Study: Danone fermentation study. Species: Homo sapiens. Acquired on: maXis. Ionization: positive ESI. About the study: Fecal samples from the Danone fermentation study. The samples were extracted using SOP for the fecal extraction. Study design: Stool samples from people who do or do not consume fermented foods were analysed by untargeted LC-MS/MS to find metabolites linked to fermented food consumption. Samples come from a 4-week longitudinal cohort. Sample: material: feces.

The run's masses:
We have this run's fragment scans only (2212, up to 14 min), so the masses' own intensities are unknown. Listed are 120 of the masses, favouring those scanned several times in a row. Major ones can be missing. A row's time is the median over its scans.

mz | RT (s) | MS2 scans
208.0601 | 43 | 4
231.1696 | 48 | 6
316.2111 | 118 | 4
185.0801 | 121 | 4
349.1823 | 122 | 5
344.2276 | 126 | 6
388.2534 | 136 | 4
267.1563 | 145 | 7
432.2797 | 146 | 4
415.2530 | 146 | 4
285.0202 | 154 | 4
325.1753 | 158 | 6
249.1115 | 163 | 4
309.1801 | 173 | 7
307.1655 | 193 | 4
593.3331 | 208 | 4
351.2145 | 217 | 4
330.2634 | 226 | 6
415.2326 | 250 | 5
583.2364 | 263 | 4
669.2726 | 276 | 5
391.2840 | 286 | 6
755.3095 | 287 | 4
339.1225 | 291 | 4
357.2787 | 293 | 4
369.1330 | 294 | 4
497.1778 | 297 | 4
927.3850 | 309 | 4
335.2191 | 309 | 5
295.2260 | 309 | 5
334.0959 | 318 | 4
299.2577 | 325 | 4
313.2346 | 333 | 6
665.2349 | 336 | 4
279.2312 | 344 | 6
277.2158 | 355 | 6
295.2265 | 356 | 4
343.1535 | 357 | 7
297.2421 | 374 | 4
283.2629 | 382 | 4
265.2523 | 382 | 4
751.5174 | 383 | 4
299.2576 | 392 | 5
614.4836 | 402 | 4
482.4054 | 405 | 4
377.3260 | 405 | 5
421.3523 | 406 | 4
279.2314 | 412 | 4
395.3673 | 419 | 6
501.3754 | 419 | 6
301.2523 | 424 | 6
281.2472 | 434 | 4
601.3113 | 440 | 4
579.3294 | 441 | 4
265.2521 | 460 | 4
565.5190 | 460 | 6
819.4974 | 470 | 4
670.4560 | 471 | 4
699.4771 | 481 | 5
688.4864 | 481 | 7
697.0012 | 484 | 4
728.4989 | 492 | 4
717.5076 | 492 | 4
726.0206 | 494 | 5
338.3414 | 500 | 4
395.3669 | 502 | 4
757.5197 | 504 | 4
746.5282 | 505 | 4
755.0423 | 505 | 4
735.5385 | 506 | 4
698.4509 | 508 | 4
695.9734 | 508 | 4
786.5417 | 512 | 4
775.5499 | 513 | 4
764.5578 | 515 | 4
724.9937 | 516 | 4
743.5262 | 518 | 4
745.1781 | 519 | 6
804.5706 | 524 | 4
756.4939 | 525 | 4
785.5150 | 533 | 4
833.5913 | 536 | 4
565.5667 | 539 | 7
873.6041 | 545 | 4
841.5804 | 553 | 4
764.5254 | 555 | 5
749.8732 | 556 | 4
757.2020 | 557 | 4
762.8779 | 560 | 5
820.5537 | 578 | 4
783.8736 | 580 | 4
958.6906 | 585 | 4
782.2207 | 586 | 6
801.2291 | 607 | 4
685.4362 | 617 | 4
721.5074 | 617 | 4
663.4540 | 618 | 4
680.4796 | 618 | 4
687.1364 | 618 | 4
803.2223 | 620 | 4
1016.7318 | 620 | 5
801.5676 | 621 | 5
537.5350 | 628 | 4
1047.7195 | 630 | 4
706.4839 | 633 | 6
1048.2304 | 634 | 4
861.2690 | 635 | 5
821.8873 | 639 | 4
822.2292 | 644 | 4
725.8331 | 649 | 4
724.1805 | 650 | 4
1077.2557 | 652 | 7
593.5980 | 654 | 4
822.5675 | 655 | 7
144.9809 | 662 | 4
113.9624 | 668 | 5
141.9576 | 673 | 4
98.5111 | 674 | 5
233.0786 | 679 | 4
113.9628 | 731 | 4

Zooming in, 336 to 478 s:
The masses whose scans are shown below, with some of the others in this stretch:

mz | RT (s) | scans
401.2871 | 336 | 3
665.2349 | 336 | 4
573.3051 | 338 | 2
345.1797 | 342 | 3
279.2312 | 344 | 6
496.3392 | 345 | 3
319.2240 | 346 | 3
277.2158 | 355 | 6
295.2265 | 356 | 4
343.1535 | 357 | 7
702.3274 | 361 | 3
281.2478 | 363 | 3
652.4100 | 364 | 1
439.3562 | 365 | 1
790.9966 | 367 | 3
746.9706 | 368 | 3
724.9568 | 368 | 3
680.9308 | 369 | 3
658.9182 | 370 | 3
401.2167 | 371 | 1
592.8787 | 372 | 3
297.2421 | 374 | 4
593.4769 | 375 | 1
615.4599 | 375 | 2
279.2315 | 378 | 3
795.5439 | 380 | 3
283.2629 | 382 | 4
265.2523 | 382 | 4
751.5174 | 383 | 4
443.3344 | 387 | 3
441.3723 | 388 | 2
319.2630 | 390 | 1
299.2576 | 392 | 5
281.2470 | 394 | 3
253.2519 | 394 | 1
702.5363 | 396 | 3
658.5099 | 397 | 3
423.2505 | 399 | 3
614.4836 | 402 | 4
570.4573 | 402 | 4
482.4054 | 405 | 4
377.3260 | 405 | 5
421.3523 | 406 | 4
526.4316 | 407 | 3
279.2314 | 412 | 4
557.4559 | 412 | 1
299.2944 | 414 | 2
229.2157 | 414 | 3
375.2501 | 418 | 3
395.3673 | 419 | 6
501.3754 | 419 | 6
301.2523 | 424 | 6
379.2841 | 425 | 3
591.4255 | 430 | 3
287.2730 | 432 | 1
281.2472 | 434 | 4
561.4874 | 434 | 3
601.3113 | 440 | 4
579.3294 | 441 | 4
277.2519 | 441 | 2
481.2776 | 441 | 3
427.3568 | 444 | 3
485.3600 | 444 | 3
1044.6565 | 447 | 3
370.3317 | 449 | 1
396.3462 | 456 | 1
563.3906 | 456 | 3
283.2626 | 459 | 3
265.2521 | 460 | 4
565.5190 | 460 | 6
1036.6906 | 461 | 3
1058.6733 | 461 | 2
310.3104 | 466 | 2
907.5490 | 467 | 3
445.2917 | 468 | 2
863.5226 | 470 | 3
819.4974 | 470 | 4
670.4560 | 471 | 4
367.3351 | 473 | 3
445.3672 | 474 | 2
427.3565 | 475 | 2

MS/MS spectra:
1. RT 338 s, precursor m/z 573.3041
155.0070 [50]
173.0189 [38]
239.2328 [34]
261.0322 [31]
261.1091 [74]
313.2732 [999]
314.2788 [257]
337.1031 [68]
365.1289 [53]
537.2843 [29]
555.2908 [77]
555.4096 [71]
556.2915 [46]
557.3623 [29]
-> A weak lead: LPI 16:0, C25H49O12P, [M+H]+. (p = 0.58).
Annotated peaks: 261.1091 C8H22O7P+; 313.2732 C19H37O3+; 555.2908 C25H48O11P+ (H2O lost)

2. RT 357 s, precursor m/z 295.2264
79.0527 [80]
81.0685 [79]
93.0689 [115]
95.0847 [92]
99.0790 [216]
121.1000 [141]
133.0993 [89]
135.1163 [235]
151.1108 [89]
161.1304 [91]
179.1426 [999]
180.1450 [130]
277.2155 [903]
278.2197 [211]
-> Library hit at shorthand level: FA 18:3;O | C18H30O3 | [M+H]+. Only the carbons, unsaturation and extra oxygens of the chain are known. Class: fatty acid.
Annotated peaks: 93.0689 C7H9+; 95.0847 C7H11+; 99.0790 C6H11O+; 121.1000 C9H13+; 135.1163 C10H15+; 151.1108 C10H15O+; 179.1426 C12H19O+; 277.2155 C18H29O2+ (H2O lost)

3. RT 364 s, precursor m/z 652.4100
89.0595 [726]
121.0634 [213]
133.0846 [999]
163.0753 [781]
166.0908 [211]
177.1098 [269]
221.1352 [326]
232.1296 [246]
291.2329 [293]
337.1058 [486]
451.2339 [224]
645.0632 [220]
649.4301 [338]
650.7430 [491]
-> Ion formula probably C28H62NO15+. This spectrum alone may not be enough to confirm it.

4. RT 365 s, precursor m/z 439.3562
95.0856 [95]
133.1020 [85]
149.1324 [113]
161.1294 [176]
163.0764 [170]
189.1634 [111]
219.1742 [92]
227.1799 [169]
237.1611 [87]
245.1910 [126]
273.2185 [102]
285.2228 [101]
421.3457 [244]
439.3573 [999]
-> Small ions: 95.0856 C7H11+.

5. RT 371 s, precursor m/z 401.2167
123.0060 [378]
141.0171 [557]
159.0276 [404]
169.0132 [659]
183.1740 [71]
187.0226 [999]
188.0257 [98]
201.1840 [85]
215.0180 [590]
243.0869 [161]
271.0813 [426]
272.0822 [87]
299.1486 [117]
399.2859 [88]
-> Ion C20H33O8+, likely [M+H]+ of C20H32O8; structure open. (p = 0.91). Likely class: Carboxylic acids and derivatives. A better scan would help confirm this.
Annotated peaks: 141.0171 C6H5O4+; 159.0276 C6H7O5+; 183.1740 C12H23O+; 187.0226 C7H7O6+; 201.1840 C12H25O2+; 215.0180 C8H7O7+

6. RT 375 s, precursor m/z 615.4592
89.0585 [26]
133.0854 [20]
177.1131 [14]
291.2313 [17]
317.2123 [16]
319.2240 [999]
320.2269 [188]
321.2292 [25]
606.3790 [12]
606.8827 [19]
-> Ion formula C36H64NaO6+; adduct and structure open. (p = 0.96). Likely class: Fatty Acyls.
Annotated peaks: 319.2240 C20H31O3+

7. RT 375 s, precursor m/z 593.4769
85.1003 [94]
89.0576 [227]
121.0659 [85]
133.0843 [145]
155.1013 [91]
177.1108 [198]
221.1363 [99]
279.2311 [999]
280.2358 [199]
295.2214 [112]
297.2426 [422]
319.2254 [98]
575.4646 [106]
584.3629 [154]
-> Ion formula C36H65O6+; adduct and structure open. (p = 0.98).
Annotated peaks: 85.1003 C6H13+; 279.2311 C18H31O2+; 319.2254 C20H31O3+; 575.4646 C36H63O5+ (H2O lost)

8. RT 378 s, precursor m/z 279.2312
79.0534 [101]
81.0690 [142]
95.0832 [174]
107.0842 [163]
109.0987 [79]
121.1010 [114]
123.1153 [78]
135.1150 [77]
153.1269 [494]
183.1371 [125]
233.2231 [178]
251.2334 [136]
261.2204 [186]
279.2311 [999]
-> Ion formula C18H31O2+; adduct and structure open. (p = 1.00).
Annotated peaks: 79.0534 C6H7+; 81.0690 C6H9+; 107.0842 C8H11+; 121.1010 C9H13+; 123.1153 C9H15+; 153.1269 C10H17O+; 183.1371 C11H19O2+ (C7H12 lost); 261.2204 C18H29O+ (H2O lost); 279.2311 C18H31O2+ precursor

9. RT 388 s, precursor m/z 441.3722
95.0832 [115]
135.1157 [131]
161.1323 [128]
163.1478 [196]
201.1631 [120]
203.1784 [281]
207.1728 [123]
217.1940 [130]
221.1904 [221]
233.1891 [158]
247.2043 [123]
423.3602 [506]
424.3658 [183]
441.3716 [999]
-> Ion formula C30H49O2+; adduct and structure open. (p = 1.00). Likely class: Prenol lipids.
Annotated peaks: 135.1157 C10H15+; 161.1323 C12H17+; 163.1478 C12H19+; 201.1631 C15H21+; 203.1784 C15H23+; 207.1728 C14H23O+; 217.1940 C16H25+; 233.1891 C16H25O+; 247.2043 C17H27O+; 423.3602 C30H47O+ (H2O lost); 441.3716 C30H49O2+ precursor

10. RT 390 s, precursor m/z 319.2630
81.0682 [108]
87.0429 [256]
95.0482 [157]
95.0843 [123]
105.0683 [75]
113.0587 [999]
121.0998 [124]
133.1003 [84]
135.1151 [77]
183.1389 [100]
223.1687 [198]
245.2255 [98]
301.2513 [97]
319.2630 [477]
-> Ion formula C21H35O2+; adduct and structure open. (p = 1.00).
Annotated peaks: 87.0429 C4H7O2+; 95.0482 C6H7O+; 95.0843 C7H11+; 105.0683 C8H9+; 113.0587 C6H9O2+; 121.0998 C9H13+; 133.1003 C10H13+; 135.1151 C10H15+; 223.1687 C14H23O2+ (C7H12 lost); 245.2255 C18H29+ (C3H6O2 lost); 301.2513 C21H33O+ (H2O lost); 319.2630 C21H35O2+ precursor

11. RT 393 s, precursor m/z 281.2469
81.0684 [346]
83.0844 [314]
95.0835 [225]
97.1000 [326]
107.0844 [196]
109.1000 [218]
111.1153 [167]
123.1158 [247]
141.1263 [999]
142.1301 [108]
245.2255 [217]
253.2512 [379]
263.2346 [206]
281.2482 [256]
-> Ion formula C18H33O2+; adduct and structure open. (p = 1.00).
Annotated peaks: 81.0684 C6H9+; 83.0844 C6H11+; 97.1000 C7H13+; 107.0844 C8H11+; 109.1000 C8H13+; 111.1153 C8H15+; 123.1158 C9H15+; 141.1263 C9H17O+; 245.2255 C18H29+ (2 H2O lost); 253.2512 C17H33O+ (CO lost); 263.2346 C18H31O+ (H2O lost); 281.2482 C18H33O2+ precursor

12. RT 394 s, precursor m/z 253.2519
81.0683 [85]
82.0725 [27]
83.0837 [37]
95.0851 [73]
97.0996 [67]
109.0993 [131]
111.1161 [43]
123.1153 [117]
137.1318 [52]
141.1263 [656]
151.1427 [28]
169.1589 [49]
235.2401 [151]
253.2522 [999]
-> Ion formula C17H33O+; adduct and structure open. Possibly formed in the source. (p = 0.95).
Annotated peaks: 95.0851 C7H11+; 97.0996 C7H13+; 111.1161 C8H15+; 123.1153 C9H15+; 137.1318 C10H17+; 141.1263 C9H17O+; 235.2401 C17H31+ (H2O lost); 253.2522 C17H33O+ precursor

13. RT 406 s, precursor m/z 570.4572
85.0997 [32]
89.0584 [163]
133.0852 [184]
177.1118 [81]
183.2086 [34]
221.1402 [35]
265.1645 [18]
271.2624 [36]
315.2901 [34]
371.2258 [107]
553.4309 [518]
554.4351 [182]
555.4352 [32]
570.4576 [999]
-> Ion formula C29H64NO9+; adduct and structure open. Another ion of the same compound would help confirm this.

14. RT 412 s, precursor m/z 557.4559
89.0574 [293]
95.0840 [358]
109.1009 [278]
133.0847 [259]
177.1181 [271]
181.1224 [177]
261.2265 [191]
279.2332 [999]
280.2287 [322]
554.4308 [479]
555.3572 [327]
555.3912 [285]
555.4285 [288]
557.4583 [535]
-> Possibly a dimer of the ion at 279.2332. Small ions: 109.1009 C8H13+.

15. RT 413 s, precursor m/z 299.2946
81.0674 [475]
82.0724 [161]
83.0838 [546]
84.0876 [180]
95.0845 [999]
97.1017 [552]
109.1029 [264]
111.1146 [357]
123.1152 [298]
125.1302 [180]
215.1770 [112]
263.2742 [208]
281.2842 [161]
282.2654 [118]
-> Ion formula C19H39O2+; adduct and structure open. A better scan would help confirm this.

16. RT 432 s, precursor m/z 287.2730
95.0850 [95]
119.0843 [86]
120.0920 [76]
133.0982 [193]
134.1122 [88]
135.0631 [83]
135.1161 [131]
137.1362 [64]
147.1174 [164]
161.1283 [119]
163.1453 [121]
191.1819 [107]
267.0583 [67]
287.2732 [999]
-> Ion formula probably C21H35+.

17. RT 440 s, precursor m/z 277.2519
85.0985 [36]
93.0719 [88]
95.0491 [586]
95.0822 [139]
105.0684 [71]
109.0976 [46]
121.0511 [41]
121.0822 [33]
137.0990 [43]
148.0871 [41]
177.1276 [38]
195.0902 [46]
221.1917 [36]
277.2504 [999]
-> Ion formula probably C19H33O+. (p = 0.78).
Annotated peaks: 95.0491 C6H7O+; 105.0684 C8H9+; 277.2504 C19H33O+ precursor

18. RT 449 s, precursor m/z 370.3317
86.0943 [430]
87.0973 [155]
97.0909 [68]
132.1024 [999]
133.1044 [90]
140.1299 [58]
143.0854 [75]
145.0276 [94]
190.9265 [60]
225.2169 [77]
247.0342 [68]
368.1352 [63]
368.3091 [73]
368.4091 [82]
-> Ion formula C22H44NO3+; adduct and structure open.

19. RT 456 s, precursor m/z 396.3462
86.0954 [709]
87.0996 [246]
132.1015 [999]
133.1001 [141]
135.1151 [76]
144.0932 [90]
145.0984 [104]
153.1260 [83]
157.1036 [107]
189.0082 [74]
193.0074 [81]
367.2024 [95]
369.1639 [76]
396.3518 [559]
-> Formula candidates: C24H46NO3+ 0.62. If right, neutral C24H45NO3, [M+H]+. Assuming C24H46NO3+: peaks explained: 153.1260 C10H17O+, 135.1151 C10H15+, 133.1001 C10H13+, 132.1015 C6H14NO2+, 86.0954 C5H12N+. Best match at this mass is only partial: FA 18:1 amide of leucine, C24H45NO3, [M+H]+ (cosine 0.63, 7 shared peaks).

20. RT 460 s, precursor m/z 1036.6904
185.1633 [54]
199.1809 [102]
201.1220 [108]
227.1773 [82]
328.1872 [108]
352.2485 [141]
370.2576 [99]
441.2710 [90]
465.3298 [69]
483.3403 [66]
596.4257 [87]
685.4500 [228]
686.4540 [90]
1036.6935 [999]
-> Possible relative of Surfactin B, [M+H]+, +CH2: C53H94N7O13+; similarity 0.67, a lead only.

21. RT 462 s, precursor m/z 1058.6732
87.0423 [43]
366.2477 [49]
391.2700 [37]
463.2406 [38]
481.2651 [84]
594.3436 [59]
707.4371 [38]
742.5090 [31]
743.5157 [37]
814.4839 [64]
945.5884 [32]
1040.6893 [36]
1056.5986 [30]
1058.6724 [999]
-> [M+Na]+ of C53H93N7O13; a weak lead is COC(=O)CCC1NC(=O)CC(CCCCCCCCC(C)C)OC(=O)C(C(C)C)NC(=O)C(CC(C)C)NC(=O)C(CC(=O)OC)NC(=O)C(C(C)C)NC(=O)C(CC(C)C)NC(=O)C(CC(C)C)NC1=O or something close to it. (p = 0.52). Likely class: Peptidomimetics.
Annotated peaks: 391.2700 C24H36N2NaO+; 1058.6724 C53H93N7NaO13+ precursor

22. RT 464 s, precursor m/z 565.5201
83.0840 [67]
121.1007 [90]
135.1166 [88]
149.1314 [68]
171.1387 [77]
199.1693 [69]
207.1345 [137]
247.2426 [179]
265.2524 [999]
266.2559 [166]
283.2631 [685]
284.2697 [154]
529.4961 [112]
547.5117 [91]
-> Ion formula C36H69O4+; adduct and structure open. A better scan would help confirm this.

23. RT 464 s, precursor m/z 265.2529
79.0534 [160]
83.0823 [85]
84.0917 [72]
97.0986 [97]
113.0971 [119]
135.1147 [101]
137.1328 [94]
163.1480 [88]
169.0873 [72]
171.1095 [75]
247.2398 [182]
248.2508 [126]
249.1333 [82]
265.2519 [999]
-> Ion formula probably C18H33O+.

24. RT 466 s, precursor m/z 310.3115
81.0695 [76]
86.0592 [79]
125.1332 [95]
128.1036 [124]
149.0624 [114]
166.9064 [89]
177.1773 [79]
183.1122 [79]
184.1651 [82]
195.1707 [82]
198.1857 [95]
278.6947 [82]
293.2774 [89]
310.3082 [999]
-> Ion formula C20H40NO+; adduct and structure open. A better scan would help confirm this.

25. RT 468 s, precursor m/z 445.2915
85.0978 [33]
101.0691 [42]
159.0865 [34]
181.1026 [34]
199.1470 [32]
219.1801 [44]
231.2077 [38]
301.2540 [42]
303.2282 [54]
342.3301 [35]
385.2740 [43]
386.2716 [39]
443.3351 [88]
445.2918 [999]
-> Ion formula probably C25H42NaO5+. Another ion of the same compound would help confirm this.

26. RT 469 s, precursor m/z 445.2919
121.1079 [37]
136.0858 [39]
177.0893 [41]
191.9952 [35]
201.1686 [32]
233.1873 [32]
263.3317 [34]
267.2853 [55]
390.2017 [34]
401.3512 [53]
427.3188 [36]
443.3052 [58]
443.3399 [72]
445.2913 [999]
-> Ion formula probably C25H42NaO5+. Another ion of the same compound would help confirm this.

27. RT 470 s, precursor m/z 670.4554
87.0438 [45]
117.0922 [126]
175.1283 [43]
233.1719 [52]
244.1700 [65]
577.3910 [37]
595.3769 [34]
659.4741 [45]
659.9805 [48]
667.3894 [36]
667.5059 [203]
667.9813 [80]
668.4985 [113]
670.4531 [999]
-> Small ions: 87.0438 C4H7O2+.

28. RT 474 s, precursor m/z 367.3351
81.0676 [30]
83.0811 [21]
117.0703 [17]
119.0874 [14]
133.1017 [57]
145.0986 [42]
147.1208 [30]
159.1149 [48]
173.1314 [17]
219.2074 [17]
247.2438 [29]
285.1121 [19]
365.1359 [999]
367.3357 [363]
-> Ion formula C27H43+; adduct and structure open. A better scan would help confirm this. Much of the strong signal is not assigned to this ion.

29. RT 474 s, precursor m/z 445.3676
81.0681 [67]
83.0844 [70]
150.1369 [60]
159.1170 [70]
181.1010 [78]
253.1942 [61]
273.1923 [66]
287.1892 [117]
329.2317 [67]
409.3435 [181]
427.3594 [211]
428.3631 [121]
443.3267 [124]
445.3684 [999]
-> Neutral losses: 2 H2O to 409.3435. Small ions: 83.0844 C6H11+.

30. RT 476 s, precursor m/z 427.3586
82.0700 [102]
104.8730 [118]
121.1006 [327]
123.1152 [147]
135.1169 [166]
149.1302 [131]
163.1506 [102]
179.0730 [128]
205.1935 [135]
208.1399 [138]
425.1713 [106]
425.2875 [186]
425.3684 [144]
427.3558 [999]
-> Ion formula probably C29H47O2+. A better scan would help confirm this.

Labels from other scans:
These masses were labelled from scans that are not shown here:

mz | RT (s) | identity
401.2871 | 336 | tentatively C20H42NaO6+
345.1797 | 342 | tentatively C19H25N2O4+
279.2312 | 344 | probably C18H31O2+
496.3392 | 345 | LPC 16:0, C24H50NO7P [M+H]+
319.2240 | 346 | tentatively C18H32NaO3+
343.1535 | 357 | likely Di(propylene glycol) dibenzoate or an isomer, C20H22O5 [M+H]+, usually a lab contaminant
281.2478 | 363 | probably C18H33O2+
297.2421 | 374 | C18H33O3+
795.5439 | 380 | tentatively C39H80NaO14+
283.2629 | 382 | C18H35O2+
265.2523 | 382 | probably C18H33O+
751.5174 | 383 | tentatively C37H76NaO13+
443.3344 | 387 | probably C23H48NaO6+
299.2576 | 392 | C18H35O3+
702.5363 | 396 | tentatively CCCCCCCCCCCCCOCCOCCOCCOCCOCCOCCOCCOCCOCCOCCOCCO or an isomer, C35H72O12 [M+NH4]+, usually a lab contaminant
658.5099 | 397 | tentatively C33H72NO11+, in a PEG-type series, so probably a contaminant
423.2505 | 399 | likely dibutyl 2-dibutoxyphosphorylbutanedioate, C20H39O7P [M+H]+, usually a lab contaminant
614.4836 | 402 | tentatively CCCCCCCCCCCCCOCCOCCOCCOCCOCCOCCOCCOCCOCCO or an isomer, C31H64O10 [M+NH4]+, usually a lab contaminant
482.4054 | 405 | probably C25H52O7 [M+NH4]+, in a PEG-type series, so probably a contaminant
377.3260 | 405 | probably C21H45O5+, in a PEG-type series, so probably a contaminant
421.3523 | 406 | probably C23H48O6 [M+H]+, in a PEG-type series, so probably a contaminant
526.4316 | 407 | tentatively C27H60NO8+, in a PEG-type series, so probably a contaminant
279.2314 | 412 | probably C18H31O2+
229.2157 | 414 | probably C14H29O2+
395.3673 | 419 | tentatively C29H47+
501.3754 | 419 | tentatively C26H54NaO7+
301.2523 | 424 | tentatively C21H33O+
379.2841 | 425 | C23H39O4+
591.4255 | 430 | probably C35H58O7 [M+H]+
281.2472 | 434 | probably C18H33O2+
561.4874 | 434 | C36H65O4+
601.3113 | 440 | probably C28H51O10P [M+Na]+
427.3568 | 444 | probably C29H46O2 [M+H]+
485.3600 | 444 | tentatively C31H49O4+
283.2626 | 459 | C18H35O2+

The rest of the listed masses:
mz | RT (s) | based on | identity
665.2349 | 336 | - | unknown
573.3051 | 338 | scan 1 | tentatively LPI 16:0, C25H49O12P [M+H]+
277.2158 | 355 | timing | probably [M+H-H2O]+ of the molecule that gives 295.2265 (putatively FA 18:3;O)
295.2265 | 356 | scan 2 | putatively FA 18:3;O, C18H30O3 [M+H]+
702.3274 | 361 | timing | probably [2M+NH4]+ of the molecule that gives 343.1535 (likely Di(propylene glycol) dibenzoate or an isomer), usually a lab contaminant
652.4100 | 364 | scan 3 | tentatively C28H62NO15+
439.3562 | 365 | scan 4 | unknown
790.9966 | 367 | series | probably a PEG-type polymer or detergent, one of a series with steps of C2H4O
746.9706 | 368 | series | probably a PEG-type polymer or detergent, one of a series with steps of C2H4O
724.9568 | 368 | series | probably a PEG-type polymer or detergent, one of a series with steps of C2H4O
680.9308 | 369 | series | probably a PEG-type polymer or detergent, one of a series with steps of C2H4O
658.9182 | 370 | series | probably a PEG-type polymer or detergent, one of a series with steps of C2H4O
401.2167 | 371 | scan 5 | probably C20H32O8 [M+H]+
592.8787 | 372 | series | probably a PEG-type polymer or detergent, one of a series with steps of C2H4O
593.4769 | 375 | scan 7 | C36H65O6+
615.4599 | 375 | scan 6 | C36H64NaO6+
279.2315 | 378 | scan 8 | C18H31O2+
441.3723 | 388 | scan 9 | C30H49O2+
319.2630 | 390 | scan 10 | C21H35O2+
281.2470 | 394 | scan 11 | C18H33O2+
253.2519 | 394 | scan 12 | probably C17H33O+
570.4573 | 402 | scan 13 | probably C29H64NO9+, in a PEG-type series, so probably a contaminant
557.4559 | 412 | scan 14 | unknown
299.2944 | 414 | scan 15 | probably C19H39O2+
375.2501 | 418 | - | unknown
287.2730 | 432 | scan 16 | tentatively C21H35+
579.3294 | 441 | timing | probably [M+H]+ of the molecule that gives 601.3113 (C28H51O10P)
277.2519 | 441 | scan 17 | tentatively C19H33O+
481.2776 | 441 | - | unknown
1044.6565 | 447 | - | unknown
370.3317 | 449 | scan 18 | probably C22H44NO3+
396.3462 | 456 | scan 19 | unknown
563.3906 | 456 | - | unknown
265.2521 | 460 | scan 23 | tentatively C18H33O+
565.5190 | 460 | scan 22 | probably C36H69O4+
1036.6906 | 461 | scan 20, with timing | probably [M+H]+ of the molecule that gives 1058.6733 (C53H93N7O13)
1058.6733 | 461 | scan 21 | tentatively COC(=O)CCC1NC(=O)CC(CCCCCCCCC(C)C)OC(=O)C(C(C)C)NC(=O)C(CC(C)C)NC(=O)C(CC(=O)OC)NC(=O)C(C(C)C)NC(=O)C(CC(C)C)NC(=O)C(CC(C)C)NC1=O or an isomer, C53H93N7O13 [M+Na]+
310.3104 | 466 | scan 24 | probably C20H40NO+
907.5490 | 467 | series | probably a PEG-type polymer or detergent, one of a series with steps of C2H4O
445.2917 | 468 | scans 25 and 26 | tentatively C25H42NaO5+
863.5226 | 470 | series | probably a PEG-type polymer or detergent, one of a series with steps of C2H4O
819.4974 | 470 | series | probably a PEG-type polymer or detergent, one of a series with steps of C2H4O
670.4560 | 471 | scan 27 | unknown
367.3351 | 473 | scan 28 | probably C27H43+ (the spectrum may be mixed)
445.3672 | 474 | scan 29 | unknown
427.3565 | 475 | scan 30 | tentatively C29H47O2+

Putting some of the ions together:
- At 356 s, 2 masses probably come from one molecule, putatively FA 18:3;O (C18H30O3): 295.2265 [M+H]+ and 277.2158 [M+H-H2O]+.
- At 357 s, 2 masses probably come from one molecule, likely Di(propylene glycol) dibenzoate or an isomer (C20H22O5), usually a lab contaminant: 343.1535 [M+H]+ and 702.3274 [2M+NH4]+.
- At 440 s, 2 masses probably come from one molecule, C28H51O10P: 601.3113 [M+Na]+ and 579.3294 [M+H]+.
- At 461 s, 2 masses probably come from one molecule, tentatively COC(=O)CCC1NC(=O)CC(CCCCCCCCC(C)C)OC(=O)C(C(C)C)NC(=O)C(CC(C)C)NC(=O)C(CC(=O)OC)NC(=O)C(C(C)C)NC(=O)C(CC(C)C)NC(=O)C(CC(C)C)NC1=O or an isomer (C53H93N7O13): 1058.6733 [M+Na]+ and 1036.6906 [M+H]+.